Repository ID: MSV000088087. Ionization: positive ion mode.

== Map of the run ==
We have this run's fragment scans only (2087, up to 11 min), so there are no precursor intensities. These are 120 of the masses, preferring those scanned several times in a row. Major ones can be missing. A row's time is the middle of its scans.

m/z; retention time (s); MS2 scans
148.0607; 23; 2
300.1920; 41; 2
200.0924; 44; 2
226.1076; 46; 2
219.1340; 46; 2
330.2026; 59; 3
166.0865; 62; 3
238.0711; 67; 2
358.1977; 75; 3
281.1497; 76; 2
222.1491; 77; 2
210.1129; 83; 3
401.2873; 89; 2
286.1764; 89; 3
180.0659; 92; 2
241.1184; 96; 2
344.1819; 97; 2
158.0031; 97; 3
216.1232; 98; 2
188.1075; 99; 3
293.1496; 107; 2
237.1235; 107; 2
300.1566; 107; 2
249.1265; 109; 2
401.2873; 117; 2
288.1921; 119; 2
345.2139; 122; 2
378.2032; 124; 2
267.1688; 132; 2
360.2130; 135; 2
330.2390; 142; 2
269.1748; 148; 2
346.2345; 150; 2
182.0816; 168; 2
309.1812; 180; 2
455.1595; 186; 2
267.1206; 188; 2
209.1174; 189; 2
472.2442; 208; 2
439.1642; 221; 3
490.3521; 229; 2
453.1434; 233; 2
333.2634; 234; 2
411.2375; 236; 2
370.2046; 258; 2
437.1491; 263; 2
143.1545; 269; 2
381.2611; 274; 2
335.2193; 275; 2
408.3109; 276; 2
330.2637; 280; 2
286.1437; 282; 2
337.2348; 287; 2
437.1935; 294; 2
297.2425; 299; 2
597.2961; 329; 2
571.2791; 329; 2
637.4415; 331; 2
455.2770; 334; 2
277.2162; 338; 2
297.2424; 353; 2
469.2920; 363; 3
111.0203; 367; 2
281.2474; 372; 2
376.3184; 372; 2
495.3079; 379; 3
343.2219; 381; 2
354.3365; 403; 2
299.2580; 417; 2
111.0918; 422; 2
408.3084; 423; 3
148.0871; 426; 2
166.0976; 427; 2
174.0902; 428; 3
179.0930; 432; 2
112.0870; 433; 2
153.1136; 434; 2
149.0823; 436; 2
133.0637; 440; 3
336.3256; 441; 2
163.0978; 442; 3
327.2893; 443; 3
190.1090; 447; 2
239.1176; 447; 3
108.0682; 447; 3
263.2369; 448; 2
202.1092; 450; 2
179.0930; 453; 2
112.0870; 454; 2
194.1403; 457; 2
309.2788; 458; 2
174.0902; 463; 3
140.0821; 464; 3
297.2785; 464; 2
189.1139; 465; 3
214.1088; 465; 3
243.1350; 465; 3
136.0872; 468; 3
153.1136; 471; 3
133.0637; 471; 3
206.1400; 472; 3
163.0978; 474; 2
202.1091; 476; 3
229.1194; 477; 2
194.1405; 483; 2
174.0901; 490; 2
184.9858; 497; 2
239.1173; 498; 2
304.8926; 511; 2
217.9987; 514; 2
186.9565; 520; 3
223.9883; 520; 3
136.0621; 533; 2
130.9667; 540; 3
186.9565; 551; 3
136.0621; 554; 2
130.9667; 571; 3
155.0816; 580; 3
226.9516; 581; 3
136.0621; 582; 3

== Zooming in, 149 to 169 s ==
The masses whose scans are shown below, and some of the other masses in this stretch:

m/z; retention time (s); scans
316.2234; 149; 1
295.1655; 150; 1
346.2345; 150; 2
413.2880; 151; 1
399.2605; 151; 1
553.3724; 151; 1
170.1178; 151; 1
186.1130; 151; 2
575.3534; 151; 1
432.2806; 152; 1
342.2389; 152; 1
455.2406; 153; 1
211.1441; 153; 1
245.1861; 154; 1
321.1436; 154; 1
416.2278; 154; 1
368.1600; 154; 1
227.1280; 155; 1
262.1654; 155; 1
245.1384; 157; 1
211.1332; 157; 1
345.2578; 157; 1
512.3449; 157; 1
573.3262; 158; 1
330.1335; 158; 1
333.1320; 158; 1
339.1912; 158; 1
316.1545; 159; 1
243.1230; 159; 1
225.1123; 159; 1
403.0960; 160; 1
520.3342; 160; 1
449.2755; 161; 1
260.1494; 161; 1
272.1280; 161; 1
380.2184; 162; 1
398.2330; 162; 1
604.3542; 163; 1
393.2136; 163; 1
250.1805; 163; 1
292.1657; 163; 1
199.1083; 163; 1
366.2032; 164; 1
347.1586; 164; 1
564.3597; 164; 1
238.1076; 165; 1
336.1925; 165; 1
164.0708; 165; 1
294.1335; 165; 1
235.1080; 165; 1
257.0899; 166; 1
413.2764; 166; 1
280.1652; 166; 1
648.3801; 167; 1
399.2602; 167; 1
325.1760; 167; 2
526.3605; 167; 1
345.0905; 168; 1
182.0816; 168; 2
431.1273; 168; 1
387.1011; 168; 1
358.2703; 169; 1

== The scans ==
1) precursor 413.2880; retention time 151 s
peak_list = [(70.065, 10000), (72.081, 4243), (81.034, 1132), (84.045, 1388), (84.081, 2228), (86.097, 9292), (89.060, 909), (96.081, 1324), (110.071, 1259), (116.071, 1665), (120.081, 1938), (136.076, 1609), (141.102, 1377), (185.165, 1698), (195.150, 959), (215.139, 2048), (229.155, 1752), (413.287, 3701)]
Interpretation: Small ions: 120.081 C8H10N+, 86.097 C5H12N+, 84.081 C5H10N+, 72.081 C4H10N+, 70.065 C4H8N+. Often a marker: 120.081 (phenylalanine immonium), 86.097 (leucine or isoleucine immonium), 84.081 (lysine or pipecolate immonium); isomers are possible.

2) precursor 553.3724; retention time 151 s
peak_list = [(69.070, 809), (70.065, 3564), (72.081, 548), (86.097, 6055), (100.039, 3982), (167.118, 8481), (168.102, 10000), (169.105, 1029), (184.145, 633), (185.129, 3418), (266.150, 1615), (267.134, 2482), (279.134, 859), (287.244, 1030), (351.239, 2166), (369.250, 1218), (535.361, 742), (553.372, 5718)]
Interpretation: Fragment formulas: 185.129 C9H17N2O2+, 168.102 C9H14NO2+, 167.118 C9H15N2O+, 100.039 C4H6NO2+, 86.097 C5H12N+, 70.065 C4H8N+. Likely formula C27H48N6O6 ([M+H]+, ion C27H49N6O6+).

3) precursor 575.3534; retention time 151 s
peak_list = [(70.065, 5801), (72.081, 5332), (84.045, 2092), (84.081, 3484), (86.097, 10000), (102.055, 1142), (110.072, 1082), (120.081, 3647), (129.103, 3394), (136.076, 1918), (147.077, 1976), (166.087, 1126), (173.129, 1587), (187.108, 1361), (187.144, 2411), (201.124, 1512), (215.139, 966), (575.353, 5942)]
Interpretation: Appears at about the same time as scan 2, and the two masses fit one molecule, C27H48N6O6, as [M+H]+ there and [M+Na]+ here. That would make the ion C27H48N6NaO6+.

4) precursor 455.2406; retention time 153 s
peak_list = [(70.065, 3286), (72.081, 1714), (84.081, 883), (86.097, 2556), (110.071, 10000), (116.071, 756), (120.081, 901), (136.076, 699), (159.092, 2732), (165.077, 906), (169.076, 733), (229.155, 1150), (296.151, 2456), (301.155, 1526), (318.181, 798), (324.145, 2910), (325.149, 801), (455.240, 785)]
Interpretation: Assigned ions: 110.071 C5H8N3+, 70.065 C4H8N+. Likely formula C23H30N6O4 ([M+H]+, ion C23H31N6O4+).
Possible structures for C23H30N6O4 [M+H]+ (probability): 0.11 CCC(C)C(NC(=O)C(Cc1c[nH]c2ccccc12)NC(=O)C(N)Cc1cnc[nH]1)C(=O)O; 0.07 CC(C)CC(NC(=O)C(Cc1c[nH]c2ccccc12)NC(=O)C(N)Cc1cnc[nH]1)C(=O)O; 0.82 other

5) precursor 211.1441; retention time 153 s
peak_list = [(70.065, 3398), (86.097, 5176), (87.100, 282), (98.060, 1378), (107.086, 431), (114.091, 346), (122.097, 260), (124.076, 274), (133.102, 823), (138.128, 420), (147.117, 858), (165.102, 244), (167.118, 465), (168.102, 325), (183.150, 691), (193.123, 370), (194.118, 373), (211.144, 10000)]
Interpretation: Marker ions: 86.097 leucine/isoleucine immonium, 70.065 pyrrolinium (proline/pyrrolidine immonium). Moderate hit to Cyclo(proline-leucine), CC(C)CC1N=C(O)C2CCCN2C1=O; C11H18N2O2 as [M+H]+. The formula is firmer than the structure.

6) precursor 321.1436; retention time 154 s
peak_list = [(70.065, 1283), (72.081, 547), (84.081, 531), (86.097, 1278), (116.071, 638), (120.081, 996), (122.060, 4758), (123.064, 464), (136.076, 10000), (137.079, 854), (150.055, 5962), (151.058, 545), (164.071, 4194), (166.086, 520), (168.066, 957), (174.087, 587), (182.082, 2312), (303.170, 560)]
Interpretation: Tentative formulas, best first: C16H21N2O5+ 0.59. Top candidate: [M+H]+ of C16H20N2O5. Assuming C16H21N2O5+: fragment formulas: 150.055 C8H8NO2+, 136.076 C8H10NO+, 122.060 C7H8NO+.

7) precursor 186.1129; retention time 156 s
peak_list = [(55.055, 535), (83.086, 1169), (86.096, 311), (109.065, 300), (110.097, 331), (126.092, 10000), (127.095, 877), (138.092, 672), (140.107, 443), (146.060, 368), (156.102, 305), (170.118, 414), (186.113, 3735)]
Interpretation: Fragments: 126.092 C7H12NO+, 55.055 C4H7+. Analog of Levetiracetam acid (CCC(C(=O)O)N1CCCC1=O); mass difference +14.0157, +CH2. So [M+H]+ of C9H15NO3. Treat the relationship as a lead only.

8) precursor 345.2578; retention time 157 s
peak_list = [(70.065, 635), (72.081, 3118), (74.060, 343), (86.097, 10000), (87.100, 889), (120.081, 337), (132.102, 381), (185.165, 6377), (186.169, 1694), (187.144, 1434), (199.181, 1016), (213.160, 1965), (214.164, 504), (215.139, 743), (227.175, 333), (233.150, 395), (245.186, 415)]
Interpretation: Likely formula C17H33N3O4 ([M+H]+, ion C17H34N3O4+). The selected precursor is its M+1 isotope peak.

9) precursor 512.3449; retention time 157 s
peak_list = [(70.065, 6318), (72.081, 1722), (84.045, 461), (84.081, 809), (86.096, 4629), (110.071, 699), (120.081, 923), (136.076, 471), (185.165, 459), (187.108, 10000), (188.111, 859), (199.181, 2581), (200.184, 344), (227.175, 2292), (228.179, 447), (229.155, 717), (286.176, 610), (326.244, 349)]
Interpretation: Assigned ions: 187.108 C8H15N2O3+, 86.096 C5H12N+, 70.065 C4H8N+. Likely formula C25H45N5O6 ([M+H]+, ion C25H46N5O6+). Likely class: Polypeptides.

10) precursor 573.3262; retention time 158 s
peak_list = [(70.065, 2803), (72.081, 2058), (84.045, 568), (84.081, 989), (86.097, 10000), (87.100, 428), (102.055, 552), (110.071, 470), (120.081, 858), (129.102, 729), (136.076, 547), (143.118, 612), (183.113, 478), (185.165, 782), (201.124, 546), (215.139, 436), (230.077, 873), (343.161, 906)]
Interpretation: Small ions: 120.081 C8H10N+, 86.097 C5H12N+, 84.081 C5H10N+, 72.081 C4H10N+, 70.065 C4H8N+. Often a marker: 86.097 (leucine or isoleucine immonium), 70.065 (proline immonium); isomers are possible.

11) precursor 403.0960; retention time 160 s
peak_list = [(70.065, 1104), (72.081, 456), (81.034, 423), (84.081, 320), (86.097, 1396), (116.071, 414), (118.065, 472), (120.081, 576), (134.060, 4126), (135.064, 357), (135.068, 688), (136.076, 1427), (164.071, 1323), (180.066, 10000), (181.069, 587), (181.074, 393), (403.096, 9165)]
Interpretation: Tentative formulas, best first: C19H19N2O6S+ 0.90. Top candidate: [M+H]+ of C19H18N2O6S. Assuming C19H19N2O6S+: fragment formulas: 180.066 C9H10NO3+, 136.076 C8H10NO+, 134.060 C8H8NO+.

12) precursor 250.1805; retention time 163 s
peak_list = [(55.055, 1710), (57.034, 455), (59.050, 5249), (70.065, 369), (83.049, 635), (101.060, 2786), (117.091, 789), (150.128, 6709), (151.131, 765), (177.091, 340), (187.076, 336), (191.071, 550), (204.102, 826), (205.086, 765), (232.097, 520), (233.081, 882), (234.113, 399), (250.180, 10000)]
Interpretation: Fragment formulas: 150.128 C10H16N+, 101.060 C5H9O2+, 59.050 C3H7O+. The ion is C15H24NO2+.

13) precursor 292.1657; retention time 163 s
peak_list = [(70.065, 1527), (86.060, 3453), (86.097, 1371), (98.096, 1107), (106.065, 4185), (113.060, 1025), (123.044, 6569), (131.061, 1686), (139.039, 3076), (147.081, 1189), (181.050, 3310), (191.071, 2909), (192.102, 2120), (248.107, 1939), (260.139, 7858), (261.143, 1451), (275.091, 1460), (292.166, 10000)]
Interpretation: Precursor loses CH4O to 260.139. Small ions: 139.039 C7H7O3+, 131.061 C8H7N2+, 123.044 C7H7O2+, 106.065 C7H8N+, 86.060 C4H8NO+. Tentative formulas, best first: C15H22N3O3+ 0.47.

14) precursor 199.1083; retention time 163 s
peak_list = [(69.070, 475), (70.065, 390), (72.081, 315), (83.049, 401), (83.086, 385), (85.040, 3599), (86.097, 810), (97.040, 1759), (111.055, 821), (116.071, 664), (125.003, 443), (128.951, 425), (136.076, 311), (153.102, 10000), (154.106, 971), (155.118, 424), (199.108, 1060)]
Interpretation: Assigned ions: 153.102 C8H13N2O+, 97.040 C4H5N2O+, 85.040 C3H5N2O+. Likely formula C9H14N2O3 ([M+H]+, ion C9H15N2O3+). Likely class: Carboxylic acids and derivatives.

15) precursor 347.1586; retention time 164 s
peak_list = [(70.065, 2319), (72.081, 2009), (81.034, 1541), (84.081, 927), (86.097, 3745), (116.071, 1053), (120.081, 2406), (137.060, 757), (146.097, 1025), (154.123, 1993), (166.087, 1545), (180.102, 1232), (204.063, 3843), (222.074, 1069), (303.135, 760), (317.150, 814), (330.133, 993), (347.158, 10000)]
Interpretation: Precursor loses NH3 to 330.133. Best ion formula, uncertain: C16H24N2NaO5+. This ion alone may not settle the call.

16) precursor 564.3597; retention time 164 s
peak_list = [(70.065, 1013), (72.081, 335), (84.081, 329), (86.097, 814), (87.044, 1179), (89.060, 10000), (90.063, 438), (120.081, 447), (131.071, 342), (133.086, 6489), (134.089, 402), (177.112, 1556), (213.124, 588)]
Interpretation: Assigned product ions: 177.112 C8H17O4+, 133.086 C6H13O3+, 89.060 C4H9O2+, 87.044 C4H7O2+. The ion is C24H54NO13+.

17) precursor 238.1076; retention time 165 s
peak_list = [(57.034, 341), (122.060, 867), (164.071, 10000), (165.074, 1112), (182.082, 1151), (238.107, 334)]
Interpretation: Fragments: 182.082 C9H12NO3+, 164.071 C9H10NO2+, 122.060 C7H8NO+. Likely formula C12H15NO4 ([M+H]+, ion C12H16NO4+).
Possible structures for C12H15NO4 [M+H]+ (probability): 0.11 CCC(=O)Nc1cc(CCC(=O)O)ccc1O (in silico); 0.89 other

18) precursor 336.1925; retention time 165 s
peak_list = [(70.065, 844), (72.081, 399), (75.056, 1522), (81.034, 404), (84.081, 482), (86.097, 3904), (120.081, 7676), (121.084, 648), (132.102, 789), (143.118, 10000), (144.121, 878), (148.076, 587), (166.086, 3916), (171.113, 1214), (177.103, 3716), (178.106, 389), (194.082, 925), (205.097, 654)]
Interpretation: Fragments: 166.086 C9H12NO2+, 143.118 C7H15N2O+, 120.081 C8H10N+. Tentatively Gly-Leu-Phe, CC(C)CC(NC(=O)CN)C(=O)NC(Cc1ccccc1)C(=O)O or a related isomer (C17H25N3O4, [M+H]+).
Possible structures for C17H25N3O4 [M+H]+ (probability): 0.29 Gly-Leu-Phe, CC(C)CC(NC(=O)CN)C(=O)NC(Cc1ccccc1)C(=O)O; 0.05 Gly-Phe-Leu, CC(C)CC(NC(=O)C(Cc1ccccc1)NC(=O)CN)C(=O)O; 0.05 Gly-Phe-Ile, CCC(C)C(NC(=O)C(Cc1ccccc1)NC(=O)CN)C(=O)O; 0.05 Gly-Ile-Phe, CCC(C)C(NC(=O)CN)C(=O)NC(Cc1ccccc1)C(=O)O; 0.56 other

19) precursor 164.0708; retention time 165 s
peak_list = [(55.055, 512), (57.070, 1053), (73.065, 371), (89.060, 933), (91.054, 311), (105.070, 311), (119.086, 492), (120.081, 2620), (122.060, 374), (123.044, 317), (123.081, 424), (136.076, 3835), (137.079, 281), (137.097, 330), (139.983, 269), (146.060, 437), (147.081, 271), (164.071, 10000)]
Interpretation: Assigned product ions: 146.060 C9H8NO+, 136.076 C8H10NO+, 120.081 C8H10N+, 55.055 C4H7+. The ion is C9H10NO2+.

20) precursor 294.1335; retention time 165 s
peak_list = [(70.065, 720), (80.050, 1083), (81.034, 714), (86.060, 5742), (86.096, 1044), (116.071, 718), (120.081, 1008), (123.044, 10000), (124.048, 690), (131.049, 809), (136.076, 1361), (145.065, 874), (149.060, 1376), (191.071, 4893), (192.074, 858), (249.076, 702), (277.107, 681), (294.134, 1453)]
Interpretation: Fragments: 191.071 C11H11O3+, 149.060 C9H9O2+, 123.044 C7H7O2+, 86.060 C4H8NO+. The ion is C15H20NO5+.

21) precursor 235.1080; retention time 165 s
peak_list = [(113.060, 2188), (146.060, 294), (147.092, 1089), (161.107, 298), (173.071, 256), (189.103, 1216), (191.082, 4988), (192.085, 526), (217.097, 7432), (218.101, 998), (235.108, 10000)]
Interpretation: Assigned ions: 217.097 C12H13N2O2+, 191.082 C10H11N2O2+, 189.103 C11H13N2O+, 113.060 C6H9O2+. The ion is C12H15N2O3+.

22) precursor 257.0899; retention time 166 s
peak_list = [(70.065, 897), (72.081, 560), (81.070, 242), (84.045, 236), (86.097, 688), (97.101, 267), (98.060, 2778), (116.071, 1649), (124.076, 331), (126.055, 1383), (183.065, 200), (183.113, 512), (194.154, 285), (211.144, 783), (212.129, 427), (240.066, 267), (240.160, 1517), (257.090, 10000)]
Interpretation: Tentatively 4-(2-hydroxyethyl)-6,7-dimethyl-1H-quinoxaline-2,3-dione, Cc1cc2[nH]c(=O)c(=O)n(CCO)c2cc1C (C12H14N2O3, [M+Na]+). This ion alone may not settle the call.

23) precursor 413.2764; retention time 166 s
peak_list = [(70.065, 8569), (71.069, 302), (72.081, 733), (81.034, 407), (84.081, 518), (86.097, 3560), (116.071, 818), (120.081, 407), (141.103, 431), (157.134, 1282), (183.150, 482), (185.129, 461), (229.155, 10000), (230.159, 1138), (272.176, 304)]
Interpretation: Fragment formulas: 229.155 C11H21N2O3+, 157.134 C8H17N2O+, 86.097 C5H12N+, 70.065 C4H8N+. Likely formula C20H36N4O5 ([M+H]+, ion C20H37N4O5+).

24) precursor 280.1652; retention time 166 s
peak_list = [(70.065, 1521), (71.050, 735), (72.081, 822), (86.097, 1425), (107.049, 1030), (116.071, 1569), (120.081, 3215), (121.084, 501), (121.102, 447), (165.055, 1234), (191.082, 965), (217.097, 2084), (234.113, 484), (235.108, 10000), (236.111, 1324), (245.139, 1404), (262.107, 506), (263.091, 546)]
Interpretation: Precursor loses C2H7N to 235.108. The ion is C14H22N3O3+. This scan alone may not settle the call.

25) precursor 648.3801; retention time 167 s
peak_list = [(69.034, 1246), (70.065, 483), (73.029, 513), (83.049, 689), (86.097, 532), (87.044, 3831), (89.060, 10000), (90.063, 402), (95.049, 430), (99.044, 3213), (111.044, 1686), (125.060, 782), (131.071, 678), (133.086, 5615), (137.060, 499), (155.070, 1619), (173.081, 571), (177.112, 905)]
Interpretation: Fragments: 155.070 C8H11O3+, 133.086 C6H13O3+, 111.044 C6H7O2+, 99.044 C5H7O2+, 89.060 C4H9O2+, 87.044 C4H7O2+. Likely formula C28H54O15 ([M+NH4]+, ion C28H58NO15+).
Possible structures for C28H54O15 [M+NH4]+ (probability): 0.14 OCCOCCOCCOCCOCCOCCOC1COC2C(OCCOCCOCCOCCOCCO)COC12 (in silico); 0.86 other

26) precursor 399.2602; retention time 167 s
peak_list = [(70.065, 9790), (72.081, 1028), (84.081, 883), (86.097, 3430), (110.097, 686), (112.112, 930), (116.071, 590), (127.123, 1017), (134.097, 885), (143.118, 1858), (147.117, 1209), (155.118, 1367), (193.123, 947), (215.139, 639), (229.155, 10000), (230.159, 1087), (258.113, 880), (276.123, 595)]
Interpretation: Assigned product ions: 229.155 C11H21N2O3+, 70.065 C4H8N+. Likely formula C19H34N4O5 ([M+H]+, ion C19H35N4O5+).
Possible structures for C19H34N4O5 [M+H]+ (probability): 0.10 CCC(C)C(NC(=O)C1CCCN1C(=O)C(NC(=O)C(C)N)C(C)C)C(=O)O; 0.90 other

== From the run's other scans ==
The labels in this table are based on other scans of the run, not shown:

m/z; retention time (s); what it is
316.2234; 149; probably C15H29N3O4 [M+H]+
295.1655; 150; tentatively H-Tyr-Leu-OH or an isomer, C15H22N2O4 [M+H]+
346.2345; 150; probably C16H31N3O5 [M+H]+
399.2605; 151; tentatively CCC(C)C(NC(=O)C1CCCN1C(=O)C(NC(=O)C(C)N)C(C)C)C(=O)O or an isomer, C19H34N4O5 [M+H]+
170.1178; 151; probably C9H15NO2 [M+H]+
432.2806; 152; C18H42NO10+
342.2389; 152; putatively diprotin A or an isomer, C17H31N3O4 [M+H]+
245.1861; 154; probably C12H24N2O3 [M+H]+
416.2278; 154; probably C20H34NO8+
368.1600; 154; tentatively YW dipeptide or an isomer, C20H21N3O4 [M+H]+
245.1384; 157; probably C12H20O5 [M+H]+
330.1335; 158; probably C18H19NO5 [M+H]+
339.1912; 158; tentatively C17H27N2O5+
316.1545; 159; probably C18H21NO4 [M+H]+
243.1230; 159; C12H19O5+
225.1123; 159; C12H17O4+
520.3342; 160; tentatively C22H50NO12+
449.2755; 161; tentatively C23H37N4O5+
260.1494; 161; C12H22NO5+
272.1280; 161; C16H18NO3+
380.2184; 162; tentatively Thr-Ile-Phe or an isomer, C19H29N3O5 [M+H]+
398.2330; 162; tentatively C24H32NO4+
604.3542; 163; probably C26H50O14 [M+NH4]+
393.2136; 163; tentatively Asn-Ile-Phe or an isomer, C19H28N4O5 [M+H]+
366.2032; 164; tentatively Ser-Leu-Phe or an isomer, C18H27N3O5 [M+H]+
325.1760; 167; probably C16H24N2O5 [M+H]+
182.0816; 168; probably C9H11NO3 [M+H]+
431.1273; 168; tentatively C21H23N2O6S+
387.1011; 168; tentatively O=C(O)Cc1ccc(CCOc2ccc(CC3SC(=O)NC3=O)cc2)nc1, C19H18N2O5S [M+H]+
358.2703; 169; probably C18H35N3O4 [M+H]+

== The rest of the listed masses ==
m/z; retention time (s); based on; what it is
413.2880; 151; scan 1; unassigned
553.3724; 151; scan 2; probably C27H48N6O6 [M+H]+
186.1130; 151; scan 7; probably C9H15NO3 [M+H]+
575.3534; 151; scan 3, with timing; probably [M+Na]+ of the molecule that gives 553.3724 (C27H48N6O6)
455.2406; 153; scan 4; probably C23H30N6O4 [M+H]+
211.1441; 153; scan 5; tentatively Cyclo(proline-leucine) or an isomer, C11H18N2O2 [M+H]+
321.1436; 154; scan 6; unassigned
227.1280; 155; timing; probably [M+H-H2O]+ of the molecule that gives 245.1384 (C12H20O5)
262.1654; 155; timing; probably [M+NH4]+ of the molecule that gives 245.1384 (C12H20O5)
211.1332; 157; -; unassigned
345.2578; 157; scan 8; perhaps an isotope peak of C17H34N3O4+
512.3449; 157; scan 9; probably C25H45N5O6 [M+H]+
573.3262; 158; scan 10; unassigned
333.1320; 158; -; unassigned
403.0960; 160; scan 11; unassigned
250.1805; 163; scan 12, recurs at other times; C15H24NO2+ (perhaps background, or a peak's tail)
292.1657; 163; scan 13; unassigned
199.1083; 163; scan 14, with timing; probably [M+NH4]+ of the molecule that gives 182.0816 (C9H11NO3)
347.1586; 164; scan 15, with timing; probably [M+Na]+ of the molecule that gives 325.1760 (C16H24N2O5)
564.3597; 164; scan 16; C24H54NO13+
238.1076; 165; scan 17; probably C12H15NO4 [M+H]+
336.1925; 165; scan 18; tentatively Gly-Leu-Phe or an isomer, C17H25N3O4 [M+H]+
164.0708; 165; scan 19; C9H10NO2+
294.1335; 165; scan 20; C15H20NO5+
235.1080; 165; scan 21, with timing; probably [M+H]+ of the molecule that gives 257.0899 (C12H14N2O3)
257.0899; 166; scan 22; tentatively 4-(2-hydroxyethyl)-6,7-dimethyl-1H-quinoxaline-2,3-dione, C12H14N2O3 [M+Na]+
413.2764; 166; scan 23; probably C20H36N4O5 [M+H]+
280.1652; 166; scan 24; probably C14H22N3O3+
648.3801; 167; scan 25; probably C28H54O15 [M+NH4]+
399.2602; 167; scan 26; probably C19H34N4O5 [M+H]+
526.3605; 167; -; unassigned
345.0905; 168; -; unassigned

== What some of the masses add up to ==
- At 151 s, 2 masses probably come from one molecule, C27H48N6O6: 553.3724 [M+H]+ and 575.3534 [M+Na]+.
- At 157 s, 3 masses probably come from one molecule, C12H20O5: 245.1384 [M+H]+, 262.1654 [M+NH4]+ and 227.1280 [M+H-H2O]+.
- At 166 s, 2 masses probably come from one molecule, tentatively 4-(2-hydroxyethyl)-6,7-dimethyl-1H-quinoxaline-2,3-dione (C12H14N2O3): 257.0899 [M+Na]+ and 235.1080 [M+H]+.
- At 167 s, 2 masses probably come from one molecule, C16H24N2O5: 325.1760 [M+H]+ and 347.1586 [M+Na]+.
- At 168 s, 2 masses probably come from one molecule, C9H11NO3: 182.0816 [M+H]+ and 199.1083 [M+NH4]+.